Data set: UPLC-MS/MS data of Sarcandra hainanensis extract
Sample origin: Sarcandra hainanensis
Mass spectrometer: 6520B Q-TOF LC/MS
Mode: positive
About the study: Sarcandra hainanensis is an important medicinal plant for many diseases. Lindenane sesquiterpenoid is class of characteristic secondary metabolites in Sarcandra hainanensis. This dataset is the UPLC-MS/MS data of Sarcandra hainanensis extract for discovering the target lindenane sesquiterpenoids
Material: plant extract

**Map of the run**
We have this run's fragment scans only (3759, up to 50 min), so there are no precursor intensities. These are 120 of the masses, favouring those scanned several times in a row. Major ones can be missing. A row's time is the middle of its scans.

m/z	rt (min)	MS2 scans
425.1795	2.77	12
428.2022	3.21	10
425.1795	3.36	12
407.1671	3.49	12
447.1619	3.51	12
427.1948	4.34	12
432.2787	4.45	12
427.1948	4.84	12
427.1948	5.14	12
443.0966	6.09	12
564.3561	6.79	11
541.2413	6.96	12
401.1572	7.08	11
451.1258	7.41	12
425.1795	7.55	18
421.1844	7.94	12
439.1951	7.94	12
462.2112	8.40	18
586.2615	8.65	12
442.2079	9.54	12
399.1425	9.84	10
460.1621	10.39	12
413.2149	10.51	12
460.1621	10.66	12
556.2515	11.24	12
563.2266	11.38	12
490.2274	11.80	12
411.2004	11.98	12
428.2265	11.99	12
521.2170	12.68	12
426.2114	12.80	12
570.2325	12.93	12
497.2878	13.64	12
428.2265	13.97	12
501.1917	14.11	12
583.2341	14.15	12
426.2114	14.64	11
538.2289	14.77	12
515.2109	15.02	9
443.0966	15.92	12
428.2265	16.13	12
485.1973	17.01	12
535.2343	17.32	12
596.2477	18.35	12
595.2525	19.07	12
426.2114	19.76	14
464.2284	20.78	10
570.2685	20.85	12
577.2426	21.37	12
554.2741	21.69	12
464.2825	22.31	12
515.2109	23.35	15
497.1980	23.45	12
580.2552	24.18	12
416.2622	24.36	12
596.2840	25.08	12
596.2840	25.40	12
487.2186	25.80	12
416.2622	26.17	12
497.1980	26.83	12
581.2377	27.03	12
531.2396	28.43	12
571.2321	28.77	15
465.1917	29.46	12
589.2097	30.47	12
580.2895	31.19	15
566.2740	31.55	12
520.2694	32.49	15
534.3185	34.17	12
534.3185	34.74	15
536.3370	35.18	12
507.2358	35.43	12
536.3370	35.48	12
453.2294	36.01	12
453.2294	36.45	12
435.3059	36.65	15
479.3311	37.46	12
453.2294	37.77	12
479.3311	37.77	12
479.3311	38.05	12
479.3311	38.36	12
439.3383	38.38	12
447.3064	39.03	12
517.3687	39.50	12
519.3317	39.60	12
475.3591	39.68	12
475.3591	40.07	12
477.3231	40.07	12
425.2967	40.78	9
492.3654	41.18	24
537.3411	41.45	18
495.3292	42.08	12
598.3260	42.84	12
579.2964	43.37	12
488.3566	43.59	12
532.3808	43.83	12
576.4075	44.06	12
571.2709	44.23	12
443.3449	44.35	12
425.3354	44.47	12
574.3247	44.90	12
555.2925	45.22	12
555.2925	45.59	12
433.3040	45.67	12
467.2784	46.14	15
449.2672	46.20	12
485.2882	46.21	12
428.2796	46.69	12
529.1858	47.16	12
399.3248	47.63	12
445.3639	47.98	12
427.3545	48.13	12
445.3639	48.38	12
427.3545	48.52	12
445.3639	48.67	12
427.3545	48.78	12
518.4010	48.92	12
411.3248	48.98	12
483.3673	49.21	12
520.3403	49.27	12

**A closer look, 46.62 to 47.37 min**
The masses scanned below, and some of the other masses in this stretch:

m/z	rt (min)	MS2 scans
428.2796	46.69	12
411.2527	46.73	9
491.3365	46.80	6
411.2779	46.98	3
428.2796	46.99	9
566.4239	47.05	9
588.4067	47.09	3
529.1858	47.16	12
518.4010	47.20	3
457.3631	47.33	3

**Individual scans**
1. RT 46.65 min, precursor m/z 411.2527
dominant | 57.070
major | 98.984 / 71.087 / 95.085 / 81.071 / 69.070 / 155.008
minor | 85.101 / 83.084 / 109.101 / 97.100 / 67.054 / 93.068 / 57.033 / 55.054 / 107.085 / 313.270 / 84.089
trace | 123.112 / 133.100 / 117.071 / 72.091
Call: By mass alone: 109.101 C8H13+, 107.085 C8H11+, 97.100 C7H13+, 95.085 C7H11+, 85.101 C6H13+, 83.084 C6H11+, 69.070 C5H9+, 67.054 C5H7+, 57.070 C4H9+, 57.033 C3H5O+, 55.054 C4H7+.

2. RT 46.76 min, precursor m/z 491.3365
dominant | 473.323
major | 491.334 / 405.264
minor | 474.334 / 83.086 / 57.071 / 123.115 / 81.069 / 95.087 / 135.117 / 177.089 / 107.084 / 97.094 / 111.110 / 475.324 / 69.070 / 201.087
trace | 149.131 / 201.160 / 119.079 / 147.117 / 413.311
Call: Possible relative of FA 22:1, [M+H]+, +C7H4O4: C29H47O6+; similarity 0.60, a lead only. By mass alone: 149.131 C11H17+, 147.117 C11H15+, 135.117 C10H15+, 83.086 C6H11+, 81.069 C6H9+, 69.070 C5H9+, 57.071 C4H9+.

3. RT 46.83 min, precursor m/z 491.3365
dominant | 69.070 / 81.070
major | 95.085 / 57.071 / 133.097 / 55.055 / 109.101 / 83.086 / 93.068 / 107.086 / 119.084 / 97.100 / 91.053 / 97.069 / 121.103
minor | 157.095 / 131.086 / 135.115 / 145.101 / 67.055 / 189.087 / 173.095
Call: C29H47O6+ fits the precursor's mass; [M+H]+ of C29H46O6. Structure not assigned.
Fragment ions: 173.095 = C12H13O+; 145.101 = C11H13+; 135.115 = C10H15+; 119.084 = C9H11+; 109.101 = C8H13+; 107.086 = C8H11+; 97.100 = C7H13+; 95.085 = C7H11+; 93.068 = C7H9+; 91.053 = C7H7+; 83.086 = C6H11+; 81.070 = C6H9+; 69.070 = C5H9+; 67.055 = C5H7+; 57.071 = C4H9+; 55.055 = C4H7+

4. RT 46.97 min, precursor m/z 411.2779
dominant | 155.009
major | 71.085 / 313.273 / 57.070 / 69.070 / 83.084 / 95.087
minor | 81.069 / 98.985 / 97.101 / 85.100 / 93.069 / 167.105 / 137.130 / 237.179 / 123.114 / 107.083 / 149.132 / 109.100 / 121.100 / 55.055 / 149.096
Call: By mass alone: 149.132 C11H17+, 149.096 C10H13O+, 97.101 C7H13+, 93.069 C7H9+, 85.100 C6H13+, 83.084 C6H11+, 71.085 C5H11+, 69.070 C5H9+, 57.070 C4H9+, 55.055 C4H7+.

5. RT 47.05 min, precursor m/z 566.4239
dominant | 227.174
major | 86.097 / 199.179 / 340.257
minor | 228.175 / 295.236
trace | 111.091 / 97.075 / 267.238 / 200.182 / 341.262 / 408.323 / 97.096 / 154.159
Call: Likely formula C30H55N5O5 ([M+H]+, ion C30H56N5O5+). Class: Carboxylic acids and derivatives.
Structure candidates for C30H55N5O5 [M+H]+, most likely first: CC(C)CC1NC(=O)C(CC(C)C)NC(=O)C(CC(C)C)NC(=O)C(CC(C)C)NC(=O)C(CC(C)C)NC1=O, p=0.19; Viscumamide, CCC(C)C1NC(=O)C(CC(C)C)NC(=O)C(C(C)CC)NC(=O)C(CC(C)C)NC(=O)C(CC(C)C)NC1=O, p=0.13; Clavatustide C, CCC(C)C1NC(=O)C(CC(C)C)NC(=O)C(CC(C)C)NC(=O)C(CC(C)C)NC(=O)C(C(C)CC)NC1=O, p=0.07; Cyclo-(L-Ile-Leu-Leu-Leu-Leu), CCC(C)C1NC(=O)C(CC(C)C)NC(=O)C(CC(C)C)NC(=O)C(CC(C)C)NC(=O)C(CC(C)C)NC1=O, p=0.07; not listed, p=0.54
Fragment ions: 340.257 = C18H34N3O3+; 295.236 = C17H31N2O2+; 227.174 = C12H23N2O2+; 199.179 = C11H23N2O+; 154.159 = C10H20N+; 111.091 = C6H11N2+; 97.075 = C5H9N2+; 86.097 = C5H12N+

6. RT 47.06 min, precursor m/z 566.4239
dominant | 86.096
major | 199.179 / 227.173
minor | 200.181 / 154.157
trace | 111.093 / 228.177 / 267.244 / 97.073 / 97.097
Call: [M+H]+ of C30H55N5O5; a weak lead is Viscumamide, CCC(C)C1NC(=O)C(CC(C)C)NC(=O)C(C(C)CC)NC(=O)C(CC(C)C)NC(=O)C(CC(C)C)NC1=O or something close to it.
Fragment ions: 199.179 = C11H23N2O+; 154.157 = C10H20N+; 86.096 = C5H12N+

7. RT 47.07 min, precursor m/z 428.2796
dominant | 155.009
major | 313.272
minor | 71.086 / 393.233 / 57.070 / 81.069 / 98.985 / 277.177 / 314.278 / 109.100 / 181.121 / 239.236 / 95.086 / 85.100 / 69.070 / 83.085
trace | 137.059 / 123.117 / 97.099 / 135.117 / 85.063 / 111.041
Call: Likely the lipid LPA 16:0 (C19H39O7P, [M+NH4]+).
Fragment ions: 277.177 = C17H25O3+; 239.236 = C16H31O+; 181.121 = C11H17O2+; 155.009 = C3H8O5P+; 137.059 = C8H9O2+; 135.117 = C10H15+; 123.117 = C9H15+; 109.100 = C8H13+; 95.086 = C7H11+; 85.100 = C6H13+; 83.085 = C6H11+; 81.069 = C6H9+; 71.086 = C5H11+; 69.070 = C5H9+; 57.070 = C4H9+

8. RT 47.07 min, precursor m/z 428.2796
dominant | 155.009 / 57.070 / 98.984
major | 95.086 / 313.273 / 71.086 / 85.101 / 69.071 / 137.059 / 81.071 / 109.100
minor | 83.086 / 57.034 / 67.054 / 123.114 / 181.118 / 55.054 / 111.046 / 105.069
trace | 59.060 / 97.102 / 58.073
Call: By mass alone: 105.069 C8H9+, 97.102 C7H13+, 95.086 C7H11+, 85.101 C6H13+, 83.086 C6H11+, 81.071 C6H9+, 71.086 C5H11+, 67.054 C5H7+, 59.060 C2H7N2+, 57.070 C4H9+, 57.034 C3H5O+, 55.054 C4H7+.

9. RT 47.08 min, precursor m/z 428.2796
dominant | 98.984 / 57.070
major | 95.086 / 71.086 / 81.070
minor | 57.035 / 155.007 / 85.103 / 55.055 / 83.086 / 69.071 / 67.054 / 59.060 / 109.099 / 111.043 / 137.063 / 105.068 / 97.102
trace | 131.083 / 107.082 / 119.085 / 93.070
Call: By mass alone: 119.085 C9H11+, 95.086 C7H11+, 93.070 C7H9+, 83.086 C6H11+, 81.070 C6H9+, 71.086 C5H11+, 67.054 C5H7+, 59.060 C2H7N2+, 57.070 C4H9+, 55.055 C4H7+.

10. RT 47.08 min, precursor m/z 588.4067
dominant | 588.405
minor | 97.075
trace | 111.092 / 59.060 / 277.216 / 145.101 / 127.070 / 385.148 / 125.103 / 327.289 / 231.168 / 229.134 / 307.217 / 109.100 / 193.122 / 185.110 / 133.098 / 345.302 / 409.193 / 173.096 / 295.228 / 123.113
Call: Elutes with scan 6, and the two masses fit one molecule, C30H55N5O5, as [M+H]+ there and [M+Na]+ here. [M+Na]+ of C30H55N5O5; a weak lead is Viscumamide, CCC(C)C1NC(=O)C(CC(C)C)NC(=O)C(C(C)CC)NC(=O)C(CC(C)C)NC(=O)C(CC(C)C)NC1=O or something close to it. Class: Carboxylic acids and derivatives. This ion alone may not settle the call.
Fragment ions: 588.405 = C30H55N5NaO5+ (precursor); 345.302 = C21H37N4+; 327.289 = C20H39O3+; 307.217 = C21H27N2+; 277.216 = C18H29O2+; 229.134 = C14H17N2O+; 193.122 = C12H17O2+; 173.096 = C12H13O+; 145.101 = C11H13+; 111.092 = C6H11N2+; 109.100 = C8H13+; 97.075 = C5H9N2+; 59.060 = C2H7N2+

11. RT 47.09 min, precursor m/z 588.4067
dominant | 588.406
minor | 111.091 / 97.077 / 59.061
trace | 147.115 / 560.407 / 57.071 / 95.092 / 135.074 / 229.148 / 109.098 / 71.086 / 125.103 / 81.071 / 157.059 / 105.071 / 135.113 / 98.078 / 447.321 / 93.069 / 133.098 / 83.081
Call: Appears at about the same time as scan 6, and the two masses fit one molecule, C30H55N5O5, as [M+H]+ there and [M+Na]+ here. [M+Na]+ of C30H55N5O5; a weak lead is Viscumamide, CCC(C)C1NC(=O)C(CC(C)C)NC(=O)C(C(C)CC)NC(=O)C(CC(C)C)NC(=O)C(CC(C)C)NC1=O or something close to it. This ion alone may not settle the call.
Fragment ions: 588.406 = C30H55N5NaO5+ (precursor); 157.059 = C6H9N2O3+; 111.091 = C6H11N2+; 93.069 = C7H9+; 71.086 = C5H11+; 59.061 = C2H7N2+

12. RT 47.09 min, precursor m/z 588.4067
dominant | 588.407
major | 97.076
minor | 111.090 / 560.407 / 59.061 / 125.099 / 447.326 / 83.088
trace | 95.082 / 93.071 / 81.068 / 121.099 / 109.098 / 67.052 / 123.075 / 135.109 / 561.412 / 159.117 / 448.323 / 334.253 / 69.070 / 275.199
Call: Appears at about the same time as scan 6, and together they fit one molecule, C30H55N5O5, as [M+H]+ there and [M+Na]+ here. [M+Na]+ of C30H55N5O5; a weak lead is Viscumamide, CCC(C)C1NC(=O)C(CC(C)C)NC(=O)C(C(C)CC)NC(=O)C(CC(C)C)NC(=O)C(CC(C)C)NC1=O or something close to it. This ion alone may not settle the call.
Fragment ions: 588.407 = C30H55N5NaO5+ (precursor); 447.326 = C23H44N4NaO3+ (C7H11NO2 lost); 123.075 = C3H11N2O3+; 97.076 = C5H9N2+; 69.070 = C5H9+; 59.061 = C2H7N2+

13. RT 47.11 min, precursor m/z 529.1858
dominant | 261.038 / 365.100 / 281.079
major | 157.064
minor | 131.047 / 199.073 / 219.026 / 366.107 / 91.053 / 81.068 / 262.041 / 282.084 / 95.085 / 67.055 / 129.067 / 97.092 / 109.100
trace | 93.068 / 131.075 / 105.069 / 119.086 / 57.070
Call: Ranked ion formulas (unconfirmed): C22H34NaO13+ 0.21. By mass alone: 119.086 C9H11+, 105.069 C8H9+, 95.085 C7H11+, 67.055 C5H7+, 57.070 C4H9+.

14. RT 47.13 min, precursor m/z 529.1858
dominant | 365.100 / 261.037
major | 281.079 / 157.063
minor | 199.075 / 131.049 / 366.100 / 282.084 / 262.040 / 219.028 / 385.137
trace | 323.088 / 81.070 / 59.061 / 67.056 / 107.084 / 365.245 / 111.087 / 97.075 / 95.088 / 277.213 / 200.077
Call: By mass alone: 81.070 C6H9+, 59.061 C2H7N2+.

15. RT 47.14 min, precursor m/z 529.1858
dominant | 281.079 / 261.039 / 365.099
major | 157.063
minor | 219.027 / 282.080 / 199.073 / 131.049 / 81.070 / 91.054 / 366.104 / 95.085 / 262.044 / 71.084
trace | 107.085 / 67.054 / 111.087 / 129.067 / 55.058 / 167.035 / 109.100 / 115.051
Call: By mass alone: 107.085 C8H11+, 95.085 C7H11+, 91.054 C7H7+, 81.070 C6H9+, 71.084 C5H11+, 67.054 C5H7+.

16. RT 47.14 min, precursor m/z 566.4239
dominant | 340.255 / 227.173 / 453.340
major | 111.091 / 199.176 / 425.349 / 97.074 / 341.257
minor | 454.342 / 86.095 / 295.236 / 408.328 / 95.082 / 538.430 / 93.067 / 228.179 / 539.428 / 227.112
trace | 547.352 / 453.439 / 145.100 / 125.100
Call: Likely formula C30H55N5O5 ([M+H]+, ion C30H56N5O5+).
Structure candidates for C30H55N5O5 [M+H]+, most likely first: CC(C)CC1NC(=O)C(CC(C)C)NC(=O)C(CC(C)C)NC(=O)C(CC(C)C)NC(=O)C(CC(C)C)NC1=O, p=0.19; Clavatustide C, CCC(C)C1NC(=O)C(CC(C)C)NC(=O)C(CC(C)C)NC(=O)C(CC(C)C)NC(=O)C(C(C)CC)NC1=O, p=0.12; Viscumamide, CCC(C)C1NC(=O)C(CC(C)C)NC(=O)C(C(C)CC)NC(=O)C(CC(C)C)NC(=O)C(CC(C)C)NC1=O, p=0.11; Cyclo-(L-Ile-Leu-Leu-Leu-Leu), CCC(C)C1NC(=O)C(CC(C)C)NC(=O)C(CC(C)C)NC(=O)C(CC(C)C)NC(=O)C(CC(C)C)NC1=O, p=0.09; not listed, p=0.49
Fragment ions: 538.430 = C29H56N5O4+ (CO lost); 453.340 = C24H45N4O4+ (C6H11NO lost); 340.255 = C13H34N5O5+; 295.236 = C17H31N2O2+; 227.112 = C9H15N4O3+; 145.100 = C11H13+; 111.091 = C6H11N2+

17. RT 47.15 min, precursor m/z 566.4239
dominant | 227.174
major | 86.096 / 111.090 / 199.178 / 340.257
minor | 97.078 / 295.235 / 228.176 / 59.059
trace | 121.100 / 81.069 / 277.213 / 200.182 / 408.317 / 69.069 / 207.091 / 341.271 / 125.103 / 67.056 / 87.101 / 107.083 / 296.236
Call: Best ion formula, uncertain: C30H56N5O5+. Class: Carboxylic acids and derivatives.
Structure candidates for C30H55N5O5 [M+H]+, most likely first: CC(C)CC1NC(=O)C(CC(C)C)NC(=O)C(CC(C)C)NC(=O)C(CC(C)C)NC(=O)C(CC(C)C)NC1=O, p=0.20; Viscumamide, CCC(C)C1NC(=O)C(CC(C)C)NC(=O)C(C(C)CC)NC(=O)C(CC(C)C)NC(=O)C(CC(C)C)NC1=O, p=0.13; Clavatustide C, CCC(C)C1NC(=O)C(CC(C)C)NC(=O)C(CC(C)C)NC(=O)C(CC(C)C)NC(=O)C(C(C)CC)NC1=O, p=0.10; Cyclo-(L-Ile-Leu-Leu-Leu-Leu), CCC(C)C1NC(=O)C(CC(C)C)NC(=O)C(CC(C)C)NC(=O)C(CC(C)C)NC(=O)C(CC(C)C)NC1=O, p=0.10; not listed, p=0.47
Fragment ions: 340.257 = C18H34N3O3+; 227.174 = C12H23N2O2+; 207.091 = C14H11N2+; 121.100 = C9H13+; 111.090 = C6H11N2+; 86.096 = C5H12N+; 81.069 = C6H9+; 69.069 = C5H9+; 59.059 = C2H7N2+

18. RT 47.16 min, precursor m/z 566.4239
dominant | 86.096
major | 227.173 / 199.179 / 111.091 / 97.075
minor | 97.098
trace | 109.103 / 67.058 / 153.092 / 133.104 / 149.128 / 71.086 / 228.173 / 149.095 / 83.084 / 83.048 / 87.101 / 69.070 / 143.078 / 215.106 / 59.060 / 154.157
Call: Best ion formula, uncertain: C30H56N5O5+. This scan alone may not settle the call.
Structure candidates for C30H55N5O5 [M+H]+, most likely first: CC(C)CC1NC(=O)C(CC(C)C)NC(=O)C(CC(C)C)NC(=O)C(CC(C)C)NC(=O)C(CC(C)C)NC1=O, p=0.14; Clavatustide C, CCC(C)C1NC(=O)C(CC(C)C)NC(=O)C(CC(C)C)NC(=O)C(CC(C)C)NC(=O)C(C(C)CC)NC1=O, p=0.08; Viscumamide, CCC(C)C1NC(=O)C(CC(C)C)NC(=O)C(C(C)CC)NC(=O)C(CC(C)C)NC(=O)C(CC(C)C)NC1=O, p=0.08; Cyclo-(L-Ile-Leu-Leu-Leu-Leu), CCC(C)C1NC(=O)C(CC(C)C)NC(=O)C(CC(C)C)NC(=O)C(CC(C)C)NC(=O)C(CC(C)C)NC1=O, p=0.07; not listed, p=0.63
Fragment ions: 228.173 = C16H22N+; 227.173 = C12H23N2O2+; 215.106 = C14H15O2+; 199.179 = C11H23N2O+; 149.128 = C6H17N2O2+; 149.095 = C10H13O+; 111.091 = C6H11N2+; 97.075 = C5H9N2+; 86.096 = C5H12N+; 83.084 = C6H11+; 71.086 = C5H11+; 69.070 = C5H9+; 59.060 = C2H7N2+

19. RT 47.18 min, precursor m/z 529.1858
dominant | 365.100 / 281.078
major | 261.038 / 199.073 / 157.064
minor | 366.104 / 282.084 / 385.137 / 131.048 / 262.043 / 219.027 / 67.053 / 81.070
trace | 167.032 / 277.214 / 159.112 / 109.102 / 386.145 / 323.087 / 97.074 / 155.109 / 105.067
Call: By mass alone: 81.070 C6H9+, 67.053 C5H7+.

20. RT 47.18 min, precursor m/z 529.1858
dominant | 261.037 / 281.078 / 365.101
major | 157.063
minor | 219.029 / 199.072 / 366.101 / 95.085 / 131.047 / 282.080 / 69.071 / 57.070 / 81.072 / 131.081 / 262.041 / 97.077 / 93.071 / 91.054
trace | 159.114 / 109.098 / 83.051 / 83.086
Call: By mass alone: 97.077 C5H9N2+, 95.085 C7H11+, 93.071 C7H9+, 91.054 C7H7+, 83.086 C6H11+, 69.071 C5H9+, 57.070 C4H9+.

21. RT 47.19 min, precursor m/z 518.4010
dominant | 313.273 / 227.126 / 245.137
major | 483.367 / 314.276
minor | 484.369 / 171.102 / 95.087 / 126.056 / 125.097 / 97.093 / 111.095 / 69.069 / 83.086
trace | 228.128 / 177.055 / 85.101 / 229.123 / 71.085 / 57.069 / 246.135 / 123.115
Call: Best ion formula, uncertain: C28H56NO7+.
Fragment ions: 483.367 = C28H51O6+ (H2O + NH3 lost); 313.273 = C19H37O3+; 245.137 = C12H21O5+; 227.126 = C12H19O4+; 171.102 = C9H15O3+; 123.115 = C9H15+; 85.101 = C6H13+; 83.086 = C6H11+; 71.085 = C5H11+; 69.069 = C5H9+; 57.069 = C4H9+

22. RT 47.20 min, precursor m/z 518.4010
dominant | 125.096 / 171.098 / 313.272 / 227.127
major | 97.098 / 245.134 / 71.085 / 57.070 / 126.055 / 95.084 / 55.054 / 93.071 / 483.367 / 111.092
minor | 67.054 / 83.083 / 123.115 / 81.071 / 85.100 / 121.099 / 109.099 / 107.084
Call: The ion is C28H56NO7+.
Fragment ions: 483.367 = C28H51O6+ (H2O + NH3 lost); 313.272 = C19H37O3+; 227.127 = C12H19O4+; 125.096 = C8H13O+; 121.099 = C9H13+; 107.084 = C8H11+; 95.084 = C7H11+; 93.071 = C7H9+; 85.100 = C6H13+; 71.085 = C5H11+; 67.054 = C5H7+; 57.070 = C4H9+; 55.054 = C4H7+

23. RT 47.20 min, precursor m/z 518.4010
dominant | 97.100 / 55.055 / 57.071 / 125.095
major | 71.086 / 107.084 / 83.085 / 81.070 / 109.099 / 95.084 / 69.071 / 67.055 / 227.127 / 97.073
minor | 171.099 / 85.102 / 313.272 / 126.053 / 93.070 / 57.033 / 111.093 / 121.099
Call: The ion is C28H56NO7+. This scan alone may not settle the call.
Fragment ions: 313.272 = C19H37O3+; 227.127 = C12H19O4+; 171.099 = C9H15O3+; 125.095 = C8H13O+; 121.099 = C9H13+; 107.084 = C8H11+; 97.100 = C7H13+; 95.084 = C7H11+; 93.070 = C7H9+; 85.102 = C6H13+; 83.085 = C6H11+; 81.070 = C6H9+; 71.086 = C5H11+; 57.071 = C4H9+; 57.033 = C3H5O+; 55.055 = C4H7+

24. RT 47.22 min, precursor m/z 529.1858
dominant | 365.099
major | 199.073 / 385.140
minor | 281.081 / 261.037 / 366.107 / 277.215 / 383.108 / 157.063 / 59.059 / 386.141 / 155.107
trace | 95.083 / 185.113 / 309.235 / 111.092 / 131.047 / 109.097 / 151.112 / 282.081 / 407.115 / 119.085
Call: By mass alone: 155.107 C9H15O2+, 119.085 C9H11+, 111.092 C6H11N2+, 59.059 C2H7N2+.

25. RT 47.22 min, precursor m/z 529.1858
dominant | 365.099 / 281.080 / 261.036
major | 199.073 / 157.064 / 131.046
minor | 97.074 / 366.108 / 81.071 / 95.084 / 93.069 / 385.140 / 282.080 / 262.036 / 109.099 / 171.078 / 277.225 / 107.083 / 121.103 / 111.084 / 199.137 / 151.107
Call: By mass alone: 93.069 C7H9+.

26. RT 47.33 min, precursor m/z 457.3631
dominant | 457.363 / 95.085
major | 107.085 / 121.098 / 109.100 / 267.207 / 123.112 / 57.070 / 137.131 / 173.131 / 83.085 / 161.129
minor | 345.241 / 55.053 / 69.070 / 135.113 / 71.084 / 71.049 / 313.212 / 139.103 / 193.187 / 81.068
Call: Best ion formula, uncertain: C30H49O3+.
Fragment ions: 457.363 = C30H49O3+ (precursor); 345.241 = C22H33O3+ (C8H16 lost); 313.212 = C21H29O2+ (C9H20O lost); 267.207 = C20H27+ (C10H22O3 lost); 173.131 = C13H17+; 137.131 = C10H17+; 109.100 = C8H13+; 107.085 = C8H11+; 95.085 = C7H11+; 83.085 = C6H11+; 81.068 = C6H9+; 71.084 = C5H11+; 71.049 = C4H7O+; 69.070 = C5H9+; 57.070 = C4H9+; 55.053 = C4H7+

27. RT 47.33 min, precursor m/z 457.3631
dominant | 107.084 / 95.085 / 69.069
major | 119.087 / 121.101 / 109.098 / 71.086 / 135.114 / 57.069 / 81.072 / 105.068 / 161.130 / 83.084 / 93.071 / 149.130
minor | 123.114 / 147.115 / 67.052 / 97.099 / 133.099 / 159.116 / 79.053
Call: Best ion formula, uncertain: C30H49O3+. This scan alone may not settle the call.

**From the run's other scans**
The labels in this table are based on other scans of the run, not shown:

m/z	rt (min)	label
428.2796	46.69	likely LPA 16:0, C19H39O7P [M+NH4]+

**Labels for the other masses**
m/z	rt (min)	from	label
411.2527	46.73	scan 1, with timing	probably [M+H]+ of the molecule that gives 428.2796 (likely LPA 16:0)
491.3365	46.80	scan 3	probably C29H46O6 [M+H]+
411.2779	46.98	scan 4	unlabelled
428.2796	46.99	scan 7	likely LPA 16:0, C19H39O7P [M+NH4]+
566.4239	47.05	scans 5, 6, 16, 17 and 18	tentatively Viscumamide or an isomer, C30H55N5O5 [M+H]+
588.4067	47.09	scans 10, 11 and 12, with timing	probably [M+Na]+ of the molecule that gives 566.4239 (tentatively Viscumamide or an isomer)
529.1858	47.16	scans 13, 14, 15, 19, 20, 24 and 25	unlabelled
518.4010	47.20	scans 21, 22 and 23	tentatively C28H56NO7+
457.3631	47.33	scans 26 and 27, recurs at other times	tentatively C30H49O3+ (perhaps background, or a peak's tail)

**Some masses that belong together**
- At 46.69 min, 2 masses probably come from one molecule, likely LPA 16:0 (C19H39O7P): 428.2796 [M+NH4]+ and 411.2527 [M+H]+.
- At 47.05 min, 2 masses probably come from one molecule, tentatively Viscumamide or an isomer (C30H55N5O5): 566.4239 [M+H]+ and 588.4067 [M+Na]+.